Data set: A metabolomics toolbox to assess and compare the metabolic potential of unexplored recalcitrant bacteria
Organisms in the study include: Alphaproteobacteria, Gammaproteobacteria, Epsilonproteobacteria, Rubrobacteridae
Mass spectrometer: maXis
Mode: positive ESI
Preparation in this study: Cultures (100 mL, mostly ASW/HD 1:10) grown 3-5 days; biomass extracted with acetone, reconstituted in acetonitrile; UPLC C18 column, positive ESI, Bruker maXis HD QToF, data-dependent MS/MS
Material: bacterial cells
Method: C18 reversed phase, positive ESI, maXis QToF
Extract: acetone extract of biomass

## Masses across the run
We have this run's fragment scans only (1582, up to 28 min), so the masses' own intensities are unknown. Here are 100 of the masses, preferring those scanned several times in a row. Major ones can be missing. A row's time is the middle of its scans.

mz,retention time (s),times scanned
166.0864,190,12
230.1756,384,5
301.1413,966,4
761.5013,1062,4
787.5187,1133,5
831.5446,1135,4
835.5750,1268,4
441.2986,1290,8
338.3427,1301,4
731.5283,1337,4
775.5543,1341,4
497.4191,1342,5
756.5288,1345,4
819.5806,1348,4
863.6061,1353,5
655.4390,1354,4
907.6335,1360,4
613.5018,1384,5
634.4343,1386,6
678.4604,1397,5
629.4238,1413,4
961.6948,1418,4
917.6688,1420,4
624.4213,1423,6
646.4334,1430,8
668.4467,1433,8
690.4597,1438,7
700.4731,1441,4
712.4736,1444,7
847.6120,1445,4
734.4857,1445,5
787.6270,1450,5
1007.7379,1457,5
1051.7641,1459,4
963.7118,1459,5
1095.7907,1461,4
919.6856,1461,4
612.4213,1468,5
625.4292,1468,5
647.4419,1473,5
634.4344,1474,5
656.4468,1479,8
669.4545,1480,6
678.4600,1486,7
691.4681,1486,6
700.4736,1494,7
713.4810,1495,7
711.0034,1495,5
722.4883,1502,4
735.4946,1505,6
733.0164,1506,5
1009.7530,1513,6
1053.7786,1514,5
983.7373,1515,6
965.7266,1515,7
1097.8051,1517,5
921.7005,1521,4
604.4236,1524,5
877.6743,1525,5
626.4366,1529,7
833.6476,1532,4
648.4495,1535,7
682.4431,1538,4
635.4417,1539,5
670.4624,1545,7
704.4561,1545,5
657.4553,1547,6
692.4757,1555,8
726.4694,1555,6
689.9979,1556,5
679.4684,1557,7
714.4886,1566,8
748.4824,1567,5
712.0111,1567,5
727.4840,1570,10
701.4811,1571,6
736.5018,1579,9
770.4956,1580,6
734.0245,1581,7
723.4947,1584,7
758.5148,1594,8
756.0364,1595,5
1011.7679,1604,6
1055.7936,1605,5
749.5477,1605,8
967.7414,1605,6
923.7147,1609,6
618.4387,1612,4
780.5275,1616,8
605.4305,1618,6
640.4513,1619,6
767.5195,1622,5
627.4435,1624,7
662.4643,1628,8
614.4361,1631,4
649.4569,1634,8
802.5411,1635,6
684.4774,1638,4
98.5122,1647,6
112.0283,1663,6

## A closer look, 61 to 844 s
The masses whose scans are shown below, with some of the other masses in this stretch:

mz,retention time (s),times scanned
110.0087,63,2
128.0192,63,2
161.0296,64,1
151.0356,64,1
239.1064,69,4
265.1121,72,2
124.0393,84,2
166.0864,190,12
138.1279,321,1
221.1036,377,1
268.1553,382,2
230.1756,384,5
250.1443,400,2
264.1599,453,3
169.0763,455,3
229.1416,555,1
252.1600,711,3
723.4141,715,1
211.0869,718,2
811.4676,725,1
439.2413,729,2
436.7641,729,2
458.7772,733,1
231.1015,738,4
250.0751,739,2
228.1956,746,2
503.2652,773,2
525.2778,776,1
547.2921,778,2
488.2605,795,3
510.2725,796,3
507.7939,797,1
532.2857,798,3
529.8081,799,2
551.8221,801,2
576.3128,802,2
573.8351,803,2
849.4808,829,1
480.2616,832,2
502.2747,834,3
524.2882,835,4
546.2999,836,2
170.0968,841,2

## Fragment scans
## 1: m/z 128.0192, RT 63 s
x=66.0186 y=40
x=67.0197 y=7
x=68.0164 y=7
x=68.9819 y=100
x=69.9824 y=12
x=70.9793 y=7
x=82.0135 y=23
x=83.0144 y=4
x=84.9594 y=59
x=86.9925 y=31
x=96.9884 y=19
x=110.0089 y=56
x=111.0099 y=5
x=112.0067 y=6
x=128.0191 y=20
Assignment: Likely magnesium adduct ion: MgC3H6NO3+. Estimated probability 0.56.

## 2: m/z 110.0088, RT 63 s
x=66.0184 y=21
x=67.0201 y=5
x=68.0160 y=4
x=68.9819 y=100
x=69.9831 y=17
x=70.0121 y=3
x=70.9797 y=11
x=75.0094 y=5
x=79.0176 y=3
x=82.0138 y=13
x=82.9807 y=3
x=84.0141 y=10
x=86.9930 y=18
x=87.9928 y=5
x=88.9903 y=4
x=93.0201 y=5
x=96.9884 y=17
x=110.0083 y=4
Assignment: Likely magnesium adduct ion: MgC3H4NO2+. Estimated probability 0.73.

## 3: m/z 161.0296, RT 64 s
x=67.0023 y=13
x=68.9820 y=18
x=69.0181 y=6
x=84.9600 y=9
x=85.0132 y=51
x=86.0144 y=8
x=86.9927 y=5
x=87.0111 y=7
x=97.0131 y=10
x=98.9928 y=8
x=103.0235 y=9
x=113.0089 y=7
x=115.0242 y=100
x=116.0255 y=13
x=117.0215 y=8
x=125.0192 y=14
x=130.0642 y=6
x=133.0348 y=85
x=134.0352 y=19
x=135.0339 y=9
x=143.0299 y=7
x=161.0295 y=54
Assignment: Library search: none. Formula: undetermined. Losses from the precursor: CO to 133.0348, CH2O2 to 115.0242.

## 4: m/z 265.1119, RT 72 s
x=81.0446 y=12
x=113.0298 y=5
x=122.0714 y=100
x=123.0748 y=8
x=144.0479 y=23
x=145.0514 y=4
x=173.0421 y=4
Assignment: Thiamine, C12H17N4OS, [M]+, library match (level 2). SMILES Cc1ncc(C[n+]2csc(CCO)c2C)c(=N)[nH]1. Belongs to Organoheterocyclic compounds > Diazines.
Assigned peaks:
  81.0446 = C4H5N2+
  122.0714 = C6H8N3+ (*Cc1cnc(C)[nH]c1=N)
  144.0479 = C6H10NOS+

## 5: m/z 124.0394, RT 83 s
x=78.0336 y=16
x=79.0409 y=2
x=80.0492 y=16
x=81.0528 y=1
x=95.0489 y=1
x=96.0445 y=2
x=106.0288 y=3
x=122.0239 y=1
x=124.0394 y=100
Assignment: Putatively nicotinic acid (C6H5NO2, [M+H]+): O=C(O)c1cccnc1 The spectrum does not separate it from Isonicotinic acid (O=C(O)c1ccncc1). Class: Organoheterocyclic compounds > Pyridines and derivatives.
Assigned peaks:
  78.0336 = C5H4N+ (loss of CH2O2)
  79.0409 = C5H5N+•
  80.0492 = C5H6N+ (loss of CO2)
  106.0288 = C6H4NO+ (loss of H2O)
  124.0394 = C6H6NO2+ (precursor)

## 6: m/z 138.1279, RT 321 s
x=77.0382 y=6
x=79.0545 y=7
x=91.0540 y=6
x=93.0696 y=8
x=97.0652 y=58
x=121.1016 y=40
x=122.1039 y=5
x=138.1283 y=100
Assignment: Composition C9H16N+; not identified further.

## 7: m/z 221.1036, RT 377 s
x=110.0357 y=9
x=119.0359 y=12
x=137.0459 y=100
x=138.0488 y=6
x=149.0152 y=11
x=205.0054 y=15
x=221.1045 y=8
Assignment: Ion C10H13N4O2+, likely [M+H]+ of C10H12N4O2; structure open. Estimated probability 0.95. Class: Imidazopyrimidines.
Assigned peaks:
  110.0357 = C4H4N3O+
  119.0359 = C5H3N4+
  137.0459 = C5H5N4O+ (loss of C5H8O)
  221.1045 = C10H13N4O2+ (precursor)
Possible structures for C10H12N4O2 [M+H]+ (probability):
  0.28 2-(6-oxo-1H-purin-9-yl)pentanal, CCCC(C=O)n1cnc2c(=O)[nH]cnc21
  0.13 9-[(E)-4-hydroxy-3-methylbut-2-enyl]-1H-purin-6-one, CC(=CCn1cnc2c(=O)[nH]cnc21)CO
  0.09 2-(6-oxo-1H-purin-7-yl)pentanal, CCCC(C=O)n1cnc2nc[nH]c(=O)c21
  0.07 9-(4-oxopentan-2-yl)-1H-purin-6-one, CC(=O)CC(C)n1cnc2c(=O)[nH]cnc21
  0.05 7-(4-oxopentan-2-yl)-1H-purin-6-one, CC(=O)CC(C)n1cnc2nc[nH]c(=O)c21
  0.38 something else

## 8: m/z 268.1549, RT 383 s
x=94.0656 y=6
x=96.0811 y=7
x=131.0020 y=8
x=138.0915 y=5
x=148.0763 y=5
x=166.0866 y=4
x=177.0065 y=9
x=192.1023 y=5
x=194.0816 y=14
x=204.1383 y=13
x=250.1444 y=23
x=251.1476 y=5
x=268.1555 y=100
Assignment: Ion C14H22NO4+, likely [M+H]+ of C14H21NO4; structure open. Estimated probability 0.79.
Assigned peaks:
  94.0656 = C6H8N+
  96.0811 = C6H10N+
  138.0915 = C8H12NO+
  148.0763 = C9H10NO+
  166.0866 = C9H12NO2+
  192.1023 = C11H14NO2+ (loss of C3H8O2)
  194.0816 = C10H12NO3+ (loss of C4H10O)
  204.1383 = C13H18NO+ (loss of CH2O2 + H2O)
  250.1444 = C14H20NO3+ (loss of H2O)
  268.1555 = C14H22NO4+ (precursor)

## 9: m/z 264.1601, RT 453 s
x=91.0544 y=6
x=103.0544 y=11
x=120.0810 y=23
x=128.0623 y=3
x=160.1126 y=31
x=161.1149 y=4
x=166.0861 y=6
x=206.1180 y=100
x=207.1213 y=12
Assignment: Ion C15H22NO3+, likely [M+H]+ of C15H21NO3; structure open. Estimated probability 0.99. Class: Carboxylic acids and derivatives.
Assigned peaks:
  91.0544 = C7H7+
  103.0544 = C8H7+
  120.0810 = C8H10N+
  160.1126 = C11H14N+
  166.0861 = C9H12NO2+ (loss of C6H10O)
  206.1180 = C12H16NO2+ (loss of C3H6O)
Possible structures for C15H21NO3 [M+H]+ (probability):
  0.11 CC(=O)CC(C)(C)NC(Cc1ccccc1)C(=O)O (in silico)
  0.89 something else

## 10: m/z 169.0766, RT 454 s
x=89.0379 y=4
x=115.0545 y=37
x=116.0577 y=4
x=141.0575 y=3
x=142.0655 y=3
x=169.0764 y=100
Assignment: Tentatively Norharman, c1ccc2c(c1)[nH]c1cnccc12 (C11H8N2, [M+H]+). Estimated probability 0.59. Class: Indoles and derivatives.
Assigned peaks:
  89.0379 = C7H5+ (loss of C4H4N2)
  115.0545 = C9H7+ (loss of C2H2N2)
  142.0655 = C10H8N+ (loss of HCN)
  169.0764 = C11H9N2+ (precursor)
Possible structures for C11H8N2 [M+H]+ (probability):
  0.59 Norharman, c1ccc2c(c1)[nH]c1cnccc12
  0.05 5-Carboline, c1ccc2c(c1)[nH]c1ccncc12
  0.36 something else

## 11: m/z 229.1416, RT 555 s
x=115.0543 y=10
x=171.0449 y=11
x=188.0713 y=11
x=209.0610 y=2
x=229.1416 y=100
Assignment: Composition C10H22NaO4+; not identified further. Another ion of the same compound would help confirm this.

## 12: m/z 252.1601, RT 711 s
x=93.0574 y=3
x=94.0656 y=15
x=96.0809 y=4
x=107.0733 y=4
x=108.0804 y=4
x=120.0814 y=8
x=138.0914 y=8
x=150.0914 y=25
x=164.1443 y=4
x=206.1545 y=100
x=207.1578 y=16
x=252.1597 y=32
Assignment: Ion C14H22NO3+, likely [M+H]+ of C14H21NO3; structure open. Estimated probability 0.99.
Assigned peaks:
  94.0656 = C6H8N+
  120.0814 = C8H10N+
  138.0914 = C8H12NO+
  150.0914 = C9H12NO+
  206.1545 = C13H20NO+ (loss of CH2O2)
  252.1597 = C14H22NO3+ (precursor)

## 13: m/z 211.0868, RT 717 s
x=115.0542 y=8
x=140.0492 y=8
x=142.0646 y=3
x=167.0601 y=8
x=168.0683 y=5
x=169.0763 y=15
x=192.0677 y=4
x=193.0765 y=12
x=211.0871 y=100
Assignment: Tentatively 1-acetyl beta carboline, CC(=O)c1nccc2c1[nH]c1ccccc12 or a related isomer (C13H10N2O, [M+H]+). A better scan would help confirm this. Estimated probability 0.54.
Assigned peaks:
  115.0542 = C9H7+ (loss of C4H4N2O)
  140.0492 = C10H6N+ (loss of C3H5NO)
  142.0646 = C10H8N+ (loss of C3H3NO)
  167.0601 = C11H7N2+ (loss of C2H4O)
  168.0683 = C11H8N2+•
  169.0763 = C11H9N2+ (loss of C2H2O)
  192.0677 = C13H8N2+•
  193.0765 = C13H9N2+ (loss of H2O)
  211.0871 = C13H11N2O+ (precursor)
Possible structures for C13H10N2O [M+H]+ (probability):
  0.43 1-acetyl beta carboline, CC(=O)c1nccc2c1[nH]c1ccccc12
  0.05 1-(1H-perimidin-2-yl)ethanone, CC(=O)C1=Nc2cccc3cccc(c23)N1
  0.03 1-(9H-pyrido[3,4-b]indol-4-yl)ethanone, CC(=O)c1cncc2[nH]c3ccccc3c12
  0.49 something else

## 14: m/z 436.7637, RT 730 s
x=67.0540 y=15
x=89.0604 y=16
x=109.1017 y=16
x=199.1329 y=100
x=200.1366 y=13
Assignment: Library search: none. Formula: undetermined. Low-mass fragments fit 109.1017 C8H13+, 89.0604 C4H9O2+, 67.0540 C5H7+.

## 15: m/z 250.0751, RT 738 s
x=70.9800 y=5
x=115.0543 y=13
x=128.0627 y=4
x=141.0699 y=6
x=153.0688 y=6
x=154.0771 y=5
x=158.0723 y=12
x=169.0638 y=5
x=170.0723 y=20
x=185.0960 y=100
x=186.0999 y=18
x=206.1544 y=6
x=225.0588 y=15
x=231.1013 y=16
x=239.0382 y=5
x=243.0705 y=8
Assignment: Likely calcium adduct ion: CaC11H16NO3+. Estimated probability 0.57.

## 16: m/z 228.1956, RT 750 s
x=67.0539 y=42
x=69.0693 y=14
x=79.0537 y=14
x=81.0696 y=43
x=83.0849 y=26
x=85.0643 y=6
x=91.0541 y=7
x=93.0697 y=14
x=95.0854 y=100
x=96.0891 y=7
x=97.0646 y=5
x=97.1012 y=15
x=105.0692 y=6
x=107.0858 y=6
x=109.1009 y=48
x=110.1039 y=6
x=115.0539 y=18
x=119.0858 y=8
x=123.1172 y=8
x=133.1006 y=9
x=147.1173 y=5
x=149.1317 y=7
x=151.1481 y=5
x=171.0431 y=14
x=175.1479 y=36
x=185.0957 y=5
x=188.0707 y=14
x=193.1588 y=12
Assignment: Composition C13H26NO2+; not identified further. Estimated probability 1.00.
Assigned peaks:
  67.0539 = C5H7+
  69.0693 = C5H9+
  79.0537 = C6H7+
  81.0696 = C6H9+
  83.0849 = C6H11+
  85.0643 = C5H9O+
  91.0541 = C7H7+
  93.0697 = C7H9+
  95.0854 = C7H11+
  97.0646 = C6H9O+
  97.1012 = C7H13+
  105.0692 = C8H9+
  107.0858 = C8H11+
  109.1009 = C8H13+
  119.0858 = C9H11+
  123.1172 = C9H15+
  133.1006 = C10H13+
  147.1173 = C11H15+
  149.1317 = C11H17+
  151.1481 = C11H19+ (loss of C2H7NO2)
  175.1479 = C13H19+ (loss of 2 H2O + NH3)
  193.1588 = C13H21O+ (loss of H2O + NH3)

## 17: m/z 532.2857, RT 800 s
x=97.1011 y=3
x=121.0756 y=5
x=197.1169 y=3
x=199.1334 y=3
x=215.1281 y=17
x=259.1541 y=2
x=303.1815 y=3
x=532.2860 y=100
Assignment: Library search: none. Formula: undetermined. Low-mass fragments fit 121.0756 C7H9N2+, 97.1011 C7H13+.

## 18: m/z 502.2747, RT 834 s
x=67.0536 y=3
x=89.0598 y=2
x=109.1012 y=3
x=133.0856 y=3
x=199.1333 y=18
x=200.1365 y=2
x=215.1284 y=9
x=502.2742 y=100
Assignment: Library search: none. Formula: undetermined. Low-mass fragments fit 109.1012 C8H13+, 89.0598 C4H9O2+, 67.0536 C5H7+.

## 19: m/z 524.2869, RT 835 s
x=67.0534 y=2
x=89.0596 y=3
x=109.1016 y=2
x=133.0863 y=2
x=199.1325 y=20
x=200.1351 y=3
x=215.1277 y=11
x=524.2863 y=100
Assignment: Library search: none. Ranked ion formulas (unconfirmed): C27H42NO9+, score 0.52. If C27H42NO9+: peaks explained: 215.1277 C11H19O4+, 199.1325 C11H19O3+, 133.0863 C6H13O3+, 109.1016 C8H13+, 89.0596 C4H9O2+, 67.0534 C5H7+.

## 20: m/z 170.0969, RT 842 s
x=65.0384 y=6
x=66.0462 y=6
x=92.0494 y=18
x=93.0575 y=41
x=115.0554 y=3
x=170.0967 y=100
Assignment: Composition C12H12N+; not identified further. Estimated probability 1.00.
Assigned peaks:
  65.0384 = C5H5+
  92.0494 = C6H6N+ (loss of C6H6)
  93.0575 = C6H7N+•
  115.0554 = C9H7+ (loss of C3H5N)
  170.0967 = C12H12N+ (precursor)

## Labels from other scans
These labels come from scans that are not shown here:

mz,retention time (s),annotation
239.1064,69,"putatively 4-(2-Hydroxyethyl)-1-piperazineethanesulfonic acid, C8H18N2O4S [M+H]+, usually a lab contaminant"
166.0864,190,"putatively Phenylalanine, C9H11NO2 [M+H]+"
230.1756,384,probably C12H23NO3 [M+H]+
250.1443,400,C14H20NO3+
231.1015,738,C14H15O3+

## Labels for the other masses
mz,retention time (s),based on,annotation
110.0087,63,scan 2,probably a magnesium adduct ion
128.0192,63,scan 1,probably a magnesium adduct ion
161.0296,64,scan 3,not assigned
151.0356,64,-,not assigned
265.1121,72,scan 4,"putatively Thiamine, C12H17N4OS [M]+"
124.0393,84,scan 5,"putatively nicotinic acid or an isomer, C6H5NO2 [M+H]+"
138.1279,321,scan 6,probably C9H16N+
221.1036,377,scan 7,probably C10H12N4O2 [M+H]+
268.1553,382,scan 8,probably C14H21NO4 [M+H]+
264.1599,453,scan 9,probably C15H21NO3 [M+H]+
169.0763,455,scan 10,"tentatively Norharman, C11H8N2 [M+H]+"
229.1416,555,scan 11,probably C10H22NaO4+
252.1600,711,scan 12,probably C14H21NO3 [M+H]+
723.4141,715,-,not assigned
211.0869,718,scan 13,"tentatively 1-acetyl beta carboline or an isomer, C13H10N2O [M+H]+"
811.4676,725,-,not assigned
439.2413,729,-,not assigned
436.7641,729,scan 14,not assigned
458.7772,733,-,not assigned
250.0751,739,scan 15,probably a calcium adduct ion
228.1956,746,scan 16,C13H26NO2+
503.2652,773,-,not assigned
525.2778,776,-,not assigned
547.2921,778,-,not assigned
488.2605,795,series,"probably an ethoxylated polymer, one of a series with steps of C2H4O"
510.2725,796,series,"probably an ethoxylated polymer, one of a series with steps of C2H4O"
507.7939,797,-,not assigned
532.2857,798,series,"probably an ethoxylated polymer, one of a series with steps of C2H4O"
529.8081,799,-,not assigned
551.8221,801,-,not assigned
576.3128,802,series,"probably an ethoxylated polymer, one of a series with steps of C2H4O"
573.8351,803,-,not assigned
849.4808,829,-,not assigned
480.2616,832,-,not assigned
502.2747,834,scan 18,not assigned
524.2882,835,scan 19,not assigned
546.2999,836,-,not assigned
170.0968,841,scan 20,C12H12N+